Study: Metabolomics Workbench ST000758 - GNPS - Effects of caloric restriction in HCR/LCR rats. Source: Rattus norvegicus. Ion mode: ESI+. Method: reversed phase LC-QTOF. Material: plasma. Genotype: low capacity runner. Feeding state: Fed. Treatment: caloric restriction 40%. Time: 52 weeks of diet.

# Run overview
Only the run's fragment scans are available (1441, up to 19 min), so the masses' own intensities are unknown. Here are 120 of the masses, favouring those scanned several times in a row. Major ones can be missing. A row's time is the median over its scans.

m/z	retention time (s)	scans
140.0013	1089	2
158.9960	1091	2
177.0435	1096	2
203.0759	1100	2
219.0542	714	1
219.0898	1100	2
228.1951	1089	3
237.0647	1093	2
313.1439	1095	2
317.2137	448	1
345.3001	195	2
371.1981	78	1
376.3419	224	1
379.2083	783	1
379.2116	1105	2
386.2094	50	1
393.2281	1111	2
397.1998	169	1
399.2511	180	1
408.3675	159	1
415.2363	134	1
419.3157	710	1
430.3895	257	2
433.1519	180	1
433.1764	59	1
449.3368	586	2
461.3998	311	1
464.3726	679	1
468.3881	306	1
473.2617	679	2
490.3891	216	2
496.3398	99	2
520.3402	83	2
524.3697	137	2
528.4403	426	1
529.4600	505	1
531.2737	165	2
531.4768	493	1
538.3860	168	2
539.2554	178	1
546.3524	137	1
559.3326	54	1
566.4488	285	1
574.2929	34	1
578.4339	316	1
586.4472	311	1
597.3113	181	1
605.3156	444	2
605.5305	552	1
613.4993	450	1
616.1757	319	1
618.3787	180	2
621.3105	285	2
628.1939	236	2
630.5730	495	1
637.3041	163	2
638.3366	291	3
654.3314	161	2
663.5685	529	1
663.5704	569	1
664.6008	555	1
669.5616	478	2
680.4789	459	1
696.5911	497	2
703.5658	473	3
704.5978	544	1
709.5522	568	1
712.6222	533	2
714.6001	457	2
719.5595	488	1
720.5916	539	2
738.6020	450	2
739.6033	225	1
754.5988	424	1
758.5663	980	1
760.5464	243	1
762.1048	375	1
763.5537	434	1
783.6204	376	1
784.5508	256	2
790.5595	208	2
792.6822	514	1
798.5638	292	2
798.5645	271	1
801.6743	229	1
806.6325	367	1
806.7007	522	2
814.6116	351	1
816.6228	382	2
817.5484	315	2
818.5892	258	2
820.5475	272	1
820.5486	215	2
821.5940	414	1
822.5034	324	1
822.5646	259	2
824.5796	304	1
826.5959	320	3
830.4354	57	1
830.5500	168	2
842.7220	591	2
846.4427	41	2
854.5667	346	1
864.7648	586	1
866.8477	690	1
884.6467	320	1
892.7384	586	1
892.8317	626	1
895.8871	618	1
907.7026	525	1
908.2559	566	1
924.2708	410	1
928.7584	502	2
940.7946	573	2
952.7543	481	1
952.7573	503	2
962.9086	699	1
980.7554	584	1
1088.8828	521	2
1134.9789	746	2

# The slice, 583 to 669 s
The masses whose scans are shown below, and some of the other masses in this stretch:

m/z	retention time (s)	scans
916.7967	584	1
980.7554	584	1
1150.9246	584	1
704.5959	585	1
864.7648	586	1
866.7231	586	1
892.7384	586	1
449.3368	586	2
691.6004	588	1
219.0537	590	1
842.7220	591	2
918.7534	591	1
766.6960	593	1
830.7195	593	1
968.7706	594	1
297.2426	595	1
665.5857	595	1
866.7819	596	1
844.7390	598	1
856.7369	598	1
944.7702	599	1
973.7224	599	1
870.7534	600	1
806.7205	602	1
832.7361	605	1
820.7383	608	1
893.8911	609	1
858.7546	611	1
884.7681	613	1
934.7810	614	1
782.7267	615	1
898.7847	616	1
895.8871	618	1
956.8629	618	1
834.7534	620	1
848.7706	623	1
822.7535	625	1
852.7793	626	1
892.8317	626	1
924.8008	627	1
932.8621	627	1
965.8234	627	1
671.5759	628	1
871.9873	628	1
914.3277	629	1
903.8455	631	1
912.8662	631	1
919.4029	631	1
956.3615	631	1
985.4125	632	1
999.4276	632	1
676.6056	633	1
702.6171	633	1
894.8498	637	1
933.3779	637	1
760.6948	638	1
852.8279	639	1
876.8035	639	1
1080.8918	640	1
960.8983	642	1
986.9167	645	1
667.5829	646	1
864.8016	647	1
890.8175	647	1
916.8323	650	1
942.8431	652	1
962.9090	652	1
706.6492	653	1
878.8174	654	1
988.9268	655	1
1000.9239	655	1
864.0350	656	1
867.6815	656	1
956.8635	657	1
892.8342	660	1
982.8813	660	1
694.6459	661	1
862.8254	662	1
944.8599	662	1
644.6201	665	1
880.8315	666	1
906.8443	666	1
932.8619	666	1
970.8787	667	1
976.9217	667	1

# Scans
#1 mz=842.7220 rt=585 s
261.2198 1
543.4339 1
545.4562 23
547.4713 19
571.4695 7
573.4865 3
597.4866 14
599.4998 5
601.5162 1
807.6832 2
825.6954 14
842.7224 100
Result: triacylglycerol; TG 50:5; C53H92O6; [M+NH4]+. Sum composition; the individual chains are not resolved.
Peaks:
- 842.7224 = C53H96NO6+ precursor
- 825.6954 = C53H93O6+
- 597.4866 = C39H65O4+
- 573.4865 = C37H65O4+
- 547.4713 = C35H63O4+
- 545.4562 = C35H61O4+

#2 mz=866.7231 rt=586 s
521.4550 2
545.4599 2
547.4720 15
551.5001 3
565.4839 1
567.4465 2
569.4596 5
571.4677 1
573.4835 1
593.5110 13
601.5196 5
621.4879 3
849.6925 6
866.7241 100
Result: [M+NH4]+ of TG 52:7, C55H92O6 (rule-based lipid annotation). Only the total of carbons and double bonds is known.
Peaks:
- 866.7241 = C55H96NO6+ precursor
- 621.4879 = C41H65O4+
- 601.5196 = C39H69O4+
- 569.4596 = C37H61O4+
- 565.4839 = C35H65O5+
- 547.4720 = C35H63O4+
- 545.4599 = C35H61O4+
- 521.4550 = C33H61O4+

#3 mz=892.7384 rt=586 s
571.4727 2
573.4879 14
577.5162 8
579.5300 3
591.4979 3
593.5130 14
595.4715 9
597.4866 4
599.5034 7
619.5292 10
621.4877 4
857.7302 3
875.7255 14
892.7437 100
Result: Ion formula C57H98NO6+; adduct and structure open. Estimated probability 0.99. Likely class: Glycerolipids.
Peaks:
- 892.7437 = C57H98NO6+ precursor
- 857.7302 = C57H95NO4+•
- 621.4877 = C41H65O4+
- 619.5292 = C39H71O5+
- 599.5034 = C39H67O4+
- 597.4866 = C39H65O4+
- 595.4715 = C39H63O4+
- 593.5130 = C37H69O5+
- 591.4979 = C37H67O5+
- 573.4879 = C37H65O4+
- 571.4727 = C37H63O4+

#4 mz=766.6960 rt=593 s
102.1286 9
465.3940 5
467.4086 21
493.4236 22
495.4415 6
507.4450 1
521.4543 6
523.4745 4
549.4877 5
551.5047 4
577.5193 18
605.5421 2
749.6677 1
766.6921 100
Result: Ion formula C47H92NO6+; adduct and structure open. Estimated probability 1.00. Likely class: Glycerolipids.
Peaks:
- 766.6921 = C47H92NO6+ precursor
- 749.6677 = C47H89O6+
- 577.5193 = C37H69O4+
- 551.5047 = C35H67O4+
- 549.4877 = C35H65O4+
- 523.4745 = C33H63O4+
- 507.4450 = C32H59O4+
- 495.4415 = C31H59O4+
- 467.4086 = C29H55O4+
- 465.3940 = C29H53O4+

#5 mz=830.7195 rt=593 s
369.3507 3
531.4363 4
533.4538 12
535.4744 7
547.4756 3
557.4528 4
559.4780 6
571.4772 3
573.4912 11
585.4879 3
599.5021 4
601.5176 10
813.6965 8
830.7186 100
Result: Level 3: TG 49:4 | C52H92O6 | [M+NH4]+.
Peaks:
- 830.7186 = C52H96NO6+ precursor
- 813.6965 = C52H93O6+
- 601.5176 = C39H69O4+
- 599.5021 = C39H67O4+
- 585.4879 = C38H65O4+
- 573.4912 = C37H65O4+
- 571.4772 = C37H63O4+
- 547.4756 = C35H63O4+
- 535.4744 = C34H63O4+
- 369.3507 = C27H45+

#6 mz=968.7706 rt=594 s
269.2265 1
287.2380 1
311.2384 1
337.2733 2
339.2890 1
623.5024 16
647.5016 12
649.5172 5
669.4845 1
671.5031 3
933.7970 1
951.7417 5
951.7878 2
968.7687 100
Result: Level 3: TG 60:12 | C63H98O6 | [M+NH4]+.
Peaks:
- 968.7687 = C63H102NO6+ precursor
- 951.7417 = C63H99O6+
- 671.5031 = C45H67O4+
- 649.5172 = C43H69O4+
- 647.5016 = C43H67O4+
- 623.5024 = C41H67O4+
- 339.2890 = C21H39O3+
- 337.2733 = C21H37O3+
- 311.2384 = C22H31O+
- 287.2380 = C20H31O+
- 269.2265 = C20H29+

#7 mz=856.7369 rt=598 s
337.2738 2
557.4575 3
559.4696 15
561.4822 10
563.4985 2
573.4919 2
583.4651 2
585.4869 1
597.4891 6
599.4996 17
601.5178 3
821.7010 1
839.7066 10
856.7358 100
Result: Ion formula probably C54H98NO6+. This scan alone may not settle the call.

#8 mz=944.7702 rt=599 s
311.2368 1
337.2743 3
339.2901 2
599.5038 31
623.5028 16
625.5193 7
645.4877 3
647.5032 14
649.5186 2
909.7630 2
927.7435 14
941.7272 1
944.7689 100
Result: triacylglycerol; TG 58:10; C61H98O6; [M+NH4]+.
Peaks:
- 944.7689 = C61H102NO6+ precursor
- 927.7435 = C61H99O6+
- 649.5186 = C43H69O4+
- 647.5032 = C43H67O4+
- 645.4877 = C43H65O4+
- 625.5193 = C41H69O4+
- 623.5028 = C41H67O4+
- 599.5038 = C39H67O4+
- 339.2901 = C21H39O3+
- 337.2743 = C21H37O3+
- 311.2368 = C22H31O+

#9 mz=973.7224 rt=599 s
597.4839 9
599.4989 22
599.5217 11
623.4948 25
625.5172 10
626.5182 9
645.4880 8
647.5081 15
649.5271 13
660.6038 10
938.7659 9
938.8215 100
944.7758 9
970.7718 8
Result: Appears at about the same time as scan 6, and the two masses fit one molecule, C63H98O6, as [M+NH4]+ there and [M+Na]+ here. That would make the ion C63H98NaO6+.

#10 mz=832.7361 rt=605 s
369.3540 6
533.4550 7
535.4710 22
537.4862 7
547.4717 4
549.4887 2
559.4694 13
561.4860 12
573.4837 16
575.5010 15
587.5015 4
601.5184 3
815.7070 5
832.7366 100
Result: Ion formula C52H98NO6+; adduct and structure open. Estimated probability 1.00. Likely class: Glycerolipids.
Peaks:
- 832.7366 = C52H98NO6+ precursor
- 601.5184 = C39H69O4+
- 561.4860 = C36H65O4+
- 549.4887 = C35H65O4+
- 547.4717 = C35H63O4+
- 537.4862 = C34H65O4+
- 535.4710 = C34H63O4+
- 533.4550 = C34H61O4+
- 369.3540 = C27H45+

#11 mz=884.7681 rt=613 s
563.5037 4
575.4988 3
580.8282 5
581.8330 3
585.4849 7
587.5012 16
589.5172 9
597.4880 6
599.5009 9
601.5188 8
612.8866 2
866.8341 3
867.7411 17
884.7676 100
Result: Lipid: TG 53:5 (C56H98O6, [M+NH4]+). Only the total of carbons and double bonds is known.
Peaks:
- 884.7676 = C56H102NO6+ precursor
- 867.7411 = C56H99O6+
- 601.5188 = C39H69O4+
- 597.4880 = C39H65O4+
- 563.5037 = C36H67O4+

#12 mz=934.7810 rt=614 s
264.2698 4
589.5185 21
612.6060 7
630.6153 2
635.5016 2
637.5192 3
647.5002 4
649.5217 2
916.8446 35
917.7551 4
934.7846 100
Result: Level 3: TG 57:8 | C60H100O6 | [M+NH4]+. Only the total of carbons and double bonds is known.
Peaks:
- 934.7846 = C60H104NO6+ precursor
- 649.5217 = C43H69O4+
- 637.5192 = C42H69O4+
- 635.5016 = C42H67O4+
- 589.5185 = C38H69O4+
- 264.2698 = C18H34N+

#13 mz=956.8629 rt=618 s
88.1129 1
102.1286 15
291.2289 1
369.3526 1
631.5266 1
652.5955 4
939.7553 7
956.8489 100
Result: Ion formula probably C61H114NO6+. This scan alone may not settle the call. Estimated probability 0.70.
Peaks:
- 369.3526 = C27H45+

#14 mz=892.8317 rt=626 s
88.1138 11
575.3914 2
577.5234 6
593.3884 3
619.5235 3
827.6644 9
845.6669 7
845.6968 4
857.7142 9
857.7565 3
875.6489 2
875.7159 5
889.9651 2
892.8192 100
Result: Ion formula probably C56H110NO6+. This scan alone may not settle the call.

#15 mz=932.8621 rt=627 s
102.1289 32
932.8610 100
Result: Ion formula probably C59H114NO6+. This scan alone may not settle the call. Estimated probability 0.79.

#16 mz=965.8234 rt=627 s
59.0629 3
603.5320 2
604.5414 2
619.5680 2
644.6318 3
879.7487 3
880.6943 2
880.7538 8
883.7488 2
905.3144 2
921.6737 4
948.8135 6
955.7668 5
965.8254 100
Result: Ion formula probably C61H109N2O6+. Another ion of the same compound would help confirm this.

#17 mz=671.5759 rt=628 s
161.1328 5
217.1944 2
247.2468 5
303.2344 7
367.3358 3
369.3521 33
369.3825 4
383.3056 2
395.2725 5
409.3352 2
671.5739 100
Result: A weak lead: CE 20:5, C47H74O2, [M+H]+. Estimated probability 0.64.
Peaks:
- 671.5739 = C47H75O2+ precursor
- 369.3521 = C27H45+
- 367.3358 = C27H43+
- 303.2344 = C20H31O2+
- 161.1328 = C12H17+

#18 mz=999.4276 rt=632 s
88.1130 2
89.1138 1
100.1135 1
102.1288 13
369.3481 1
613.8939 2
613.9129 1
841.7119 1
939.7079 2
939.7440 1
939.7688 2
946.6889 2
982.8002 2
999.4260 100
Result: Low-mass fragments fit 102.1288 C6H16N+, 88.1130 C5H14N+.

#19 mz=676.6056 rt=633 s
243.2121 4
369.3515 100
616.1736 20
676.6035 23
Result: cholesteryl ester; CE 19:4; C46H74O2; [M+NH4]+.
Peaks:
- 676.6035 = C46H78NO2+ precursor
- 369.3515 = C27H45+
- 243.2121 = C18H27+

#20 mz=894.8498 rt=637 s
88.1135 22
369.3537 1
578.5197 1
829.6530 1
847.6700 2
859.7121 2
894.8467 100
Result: Ion formula C56H112NO6+; adduct and structure open. This scan alone may not settle the call.

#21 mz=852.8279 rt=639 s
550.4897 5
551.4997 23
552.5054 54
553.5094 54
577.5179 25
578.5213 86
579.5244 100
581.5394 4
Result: Ion formula probably C54H108NO5+. What was isolated is the M+2 isotope of that ion.

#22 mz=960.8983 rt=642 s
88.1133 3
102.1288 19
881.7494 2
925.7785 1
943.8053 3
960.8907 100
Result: Low-mass fragments fit 102.1288 C6H16N+, 88.1133 C5H14N+.

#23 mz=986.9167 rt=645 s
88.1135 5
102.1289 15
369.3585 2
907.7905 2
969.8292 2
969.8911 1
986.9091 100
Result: Ion formula probably C63H120NO6+. This scan alone may not settle the call. Estimated probability 0.71.
Peaks:
- 986.9091 = C63H120NO6+ precursor
- 969.8911 = C63H117O6+

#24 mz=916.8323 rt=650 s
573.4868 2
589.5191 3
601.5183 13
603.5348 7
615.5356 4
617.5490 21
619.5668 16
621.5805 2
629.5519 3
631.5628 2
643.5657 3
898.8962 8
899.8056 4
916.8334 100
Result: Level 3: TG 55:3 | C58H106O6 | [M+NH4]+.
Peaks:
- 916.8334 = C58H110NO6+ precursor
- 899.8056 = C58H107O6+
- 643.5657 = C42H75O4+
- 629.5519 = C41H73O4+
- 621.5805 = C40H77O4+
- 619.5668 = C40H75O4+
- 617.5490 = C40H73O4+
- 615.5356 = C40H71O4+
- 603.5348 = C39H71O4+
- 601.5183 = C39H69O4+
- 589.5191 = C38H69O4+
- 573.4868 = C37H65O4+

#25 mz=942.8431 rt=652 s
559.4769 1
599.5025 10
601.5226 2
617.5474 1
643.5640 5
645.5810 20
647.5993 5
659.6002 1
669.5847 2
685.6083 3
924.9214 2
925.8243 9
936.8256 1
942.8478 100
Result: [M+NH4]+ of TG 57:4, C60H108O6 (rule-based lipid annotation). Only the total of carbons and double bonds is known.
Peaks:
- 942.8478 = C60H112NO6+ precursor
- 925.8243 = C60H109O6+
- 669.5847 = C44H77O4+
- 659.6002 = C43H79O4+
- 647.5993 = C42H79O4+
- 645.5810 = C42H77O4+
- 643.5640 = C42H75O4+
- 601.5226 = C39H69O4+
- 599.5025 = C39H67O4+
- 559.4769 = C36H63O4+

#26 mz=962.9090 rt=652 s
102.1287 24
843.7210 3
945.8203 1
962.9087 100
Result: Ion formula probably C61H120NO6+. This scan alone may not settle the call. Estimated probability 0.71.

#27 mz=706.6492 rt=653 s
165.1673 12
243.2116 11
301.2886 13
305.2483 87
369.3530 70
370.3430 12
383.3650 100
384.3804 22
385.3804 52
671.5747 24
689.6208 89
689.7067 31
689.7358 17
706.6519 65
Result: Lipid: CE 21:3 (C48H80O2, [M+NH4]+).
Peaks:
- 706.6519 = C48H84NO2+ precursor
- 369.3530 = C27H45+
- 305.2483 = C20H33O2+
- 301.2886 = C22H37+
- 243.2116 = C18H27+

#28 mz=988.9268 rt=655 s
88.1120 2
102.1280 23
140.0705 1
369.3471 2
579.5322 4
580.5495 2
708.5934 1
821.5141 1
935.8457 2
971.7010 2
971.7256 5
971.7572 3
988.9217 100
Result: Low-mass fragments fit 102.1280 C6H16N+, 88.1120 C5H14N+.

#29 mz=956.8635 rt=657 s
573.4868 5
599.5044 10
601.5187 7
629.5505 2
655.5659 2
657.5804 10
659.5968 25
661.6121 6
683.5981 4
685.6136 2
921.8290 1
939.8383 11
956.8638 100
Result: Level 3: TG 58:4 | C61H110O6 | [M+NH4]+. Sum composition; the individual chains are not resolved.
Peaks:
- 956.8638 = C61H114NO6+ precursor
- 939.8383 = C61H111O6+
- 921.8290 = C61H109O5+
- 685.6136 = C45H81O4+
- 683.5981 = C45H79O4+
- 661.6121 = C43H81O4+
- 659.5968 = C43H79O4+
- 657.5804 = C43H77O4+
- 655.5659 = C43H75O4+
- 629.5505 = C41H73O4+
- 601.5187 = C39H69O4+
- 599.5044 = C39H67O4+
- 573.4868 = C37H65O4+

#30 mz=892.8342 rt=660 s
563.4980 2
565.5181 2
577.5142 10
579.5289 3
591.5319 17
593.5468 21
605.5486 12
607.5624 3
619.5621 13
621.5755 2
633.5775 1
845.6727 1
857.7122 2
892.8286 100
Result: Lipid: TG 53:1 (C56H106O6, [M+NH4]+).
Peaks:
- 892.8286 = C56H110NO6+ precursor
- 605.5486 = C39H73O4+
- 565.5181 = C36H69O4+

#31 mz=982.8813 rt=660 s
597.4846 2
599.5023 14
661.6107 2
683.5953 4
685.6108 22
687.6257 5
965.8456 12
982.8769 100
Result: Ion formula C63H116NO6+; adduct and structure open. Estimated probability 0.99. Likely class: Glycerolipids.
Peaks:
- 982.8769 = C63H116NO6+ precursor
- 685.6108 = C45H81O4+
- 683.5953 = C45H79O4+
- 599.5023 = C39H67O4+

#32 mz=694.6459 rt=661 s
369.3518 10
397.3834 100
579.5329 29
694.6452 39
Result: SE 29:1/18:2, CCCCCC=CCC=CCCCCCCCC(=O)OC1CCC2(C)C(=CCC3C2CCC2(C)C(C(C)CCC(CC)C(C)C)CCC32)C1 or a close isomer (C47H80O2, [M+NH4]+). Estimated probability 0.94. Likely class: Steroids and steroid derivatives.
Peaks:
- 694.6452 = C47H84NO2+ precursor
- 397.3834 = C29H49+
- 369.3518 = C27H45+
Chance of each structure for C47H80O2 [M+NH4]+:
- SE 29:1/18:2, CCCCCC=CCC=CCCCCCCCC(=O)OC1CCC2(C)C(=CCC3C2CCC2(C)C(C(C)CCC(CC)C(C)C)CCC32)C1: 0.46
- CCCCCC1CC1CC1CC1CCCCCCCC(=O)OC1CCC2(C)C(=CCC3C2CCC2(C)C(C(C)CCCC(C)C)CCC32)C1: 0.09
- not listed: 0.45

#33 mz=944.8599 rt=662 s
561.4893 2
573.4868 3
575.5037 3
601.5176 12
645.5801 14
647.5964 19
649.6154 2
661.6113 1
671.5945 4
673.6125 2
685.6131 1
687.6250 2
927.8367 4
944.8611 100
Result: Level 3: TG 57:3 | C60H110O6 | [M+NH4]+. Sum composition; the individual chains are not resolved.
Peaks:
- 944.8611 = C60H114NO6+ precursor
- 927.8367 = C60H111O6+
- 685.6131 = C45H81O4+
- 673.6125 = C44H81O4+
- 661.6113 = C43H81O4+
- 649.6154 = C42H81O4+
- 647.5964 = C42H79O4+
- 645.5801 = C42H77O4+
- 601.5176 = C39H69O4+
- 575.5037 = C37H67O4+
- 573.4868 = C37H65O4+
- 561.4893 = C36H65O4+

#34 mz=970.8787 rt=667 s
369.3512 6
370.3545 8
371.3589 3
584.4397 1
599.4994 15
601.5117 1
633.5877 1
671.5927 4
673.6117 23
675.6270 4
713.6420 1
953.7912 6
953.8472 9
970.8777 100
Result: Ion formula C62H116NO6+; adduct and structure open. This scan alone may not settle the call.

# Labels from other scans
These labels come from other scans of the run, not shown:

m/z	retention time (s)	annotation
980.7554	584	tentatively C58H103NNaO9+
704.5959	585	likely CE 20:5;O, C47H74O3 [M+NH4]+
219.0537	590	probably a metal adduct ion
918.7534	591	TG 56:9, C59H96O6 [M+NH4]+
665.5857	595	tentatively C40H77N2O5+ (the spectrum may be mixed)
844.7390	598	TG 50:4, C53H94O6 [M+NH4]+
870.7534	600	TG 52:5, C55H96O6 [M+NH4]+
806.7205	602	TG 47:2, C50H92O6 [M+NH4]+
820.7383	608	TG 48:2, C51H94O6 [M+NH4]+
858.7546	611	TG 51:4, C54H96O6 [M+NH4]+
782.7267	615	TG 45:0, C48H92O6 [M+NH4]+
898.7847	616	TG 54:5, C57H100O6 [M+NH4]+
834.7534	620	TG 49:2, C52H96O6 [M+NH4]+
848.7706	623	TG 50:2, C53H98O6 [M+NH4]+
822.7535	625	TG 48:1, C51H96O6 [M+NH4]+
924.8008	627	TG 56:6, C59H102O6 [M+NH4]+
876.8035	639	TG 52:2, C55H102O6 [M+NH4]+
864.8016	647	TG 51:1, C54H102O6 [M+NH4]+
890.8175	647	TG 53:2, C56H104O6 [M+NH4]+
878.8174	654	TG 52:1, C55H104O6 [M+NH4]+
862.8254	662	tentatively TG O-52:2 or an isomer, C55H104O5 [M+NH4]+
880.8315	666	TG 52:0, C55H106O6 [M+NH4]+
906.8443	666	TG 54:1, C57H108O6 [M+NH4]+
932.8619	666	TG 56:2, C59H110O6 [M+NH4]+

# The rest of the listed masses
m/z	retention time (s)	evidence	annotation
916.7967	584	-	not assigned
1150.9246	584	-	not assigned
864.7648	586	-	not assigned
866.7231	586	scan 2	TG 52:7, C55H92O6 [M+NH4]+
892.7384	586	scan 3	C57H98NO6+
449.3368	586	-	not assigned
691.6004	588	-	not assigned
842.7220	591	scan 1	TG 50:5, C53H92O6 [M+NH4]+
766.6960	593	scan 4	C47H92NO6+
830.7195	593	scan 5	TG 49:4, C52H92O6 [M+NH4]+
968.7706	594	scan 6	TG 60:12, C63H98O6 [M+NH4]+
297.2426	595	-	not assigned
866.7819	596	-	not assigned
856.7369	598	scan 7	tentatively C54H98NO6+
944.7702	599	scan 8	TG 58:10, C61H98O6 [M+NH4]+
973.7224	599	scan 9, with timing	probably [M+Na]+ of the molecule that gives 968.7706 (TG 60:12)
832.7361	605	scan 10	C52H98NO6+
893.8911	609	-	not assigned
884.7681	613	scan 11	TG 53:5, C56H98O6 [M+NH4]+
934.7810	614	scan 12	TG 57:8, C60H100O6 [M+NH4]+
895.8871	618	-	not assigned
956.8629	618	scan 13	tentatively C61H114NO6+
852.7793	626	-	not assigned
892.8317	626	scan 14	tentatively C56H110NO6+
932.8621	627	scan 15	tentatively C59H114NO6+
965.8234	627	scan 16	tentatively C61H109N2O6+
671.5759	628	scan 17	tentatively CE 20:5, C47H74O2 [M+H]+
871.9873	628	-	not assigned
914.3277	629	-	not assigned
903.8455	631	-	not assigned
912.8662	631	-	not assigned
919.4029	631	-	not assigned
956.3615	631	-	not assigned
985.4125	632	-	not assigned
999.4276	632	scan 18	not assigned
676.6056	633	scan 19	CE 19:4, C46H74O2 [M+NH4]+
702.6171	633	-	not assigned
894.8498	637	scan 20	probably C56H112NO6+
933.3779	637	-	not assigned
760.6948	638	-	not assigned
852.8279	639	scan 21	perhaps an isotope peak of C54H108NO5+
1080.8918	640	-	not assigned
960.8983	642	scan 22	not assigned
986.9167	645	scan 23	tentatively C63H120NO6+
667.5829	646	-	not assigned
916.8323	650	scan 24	TG 55:3, C58H106O6 [M+NH4]+
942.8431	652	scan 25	TG 57:4, C60H108O6 [M+NH4]+
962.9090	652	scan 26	tentatively C61H120NO6+
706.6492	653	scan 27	CE 21:3, C48H80O2 [M+NH4]+
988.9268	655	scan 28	not assigned
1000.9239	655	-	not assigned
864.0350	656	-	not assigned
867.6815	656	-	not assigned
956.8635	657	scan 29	TG 58:4, C61H110O6 [M+NH4]+
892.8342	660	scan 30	TG 53:1, C56H106O6 [M+NH4]+
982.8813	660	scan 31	C63H116NO6+
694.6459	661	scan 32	SE 29:1/18:2 or an isomer, C47H80O2 [M+NH4]+
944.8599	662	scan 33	TG 57:3, C60H110O6 [M+NH4]+
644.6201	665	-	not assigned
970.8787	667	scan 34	probably C62H116NO6+
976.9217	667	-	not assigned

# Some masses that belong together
- At 594 s, 2 masses probably come from one molecule, TG 60:12 (C63H98O6): 968.7706 [M+NH4]+ and 973.7224 [M+Na]+.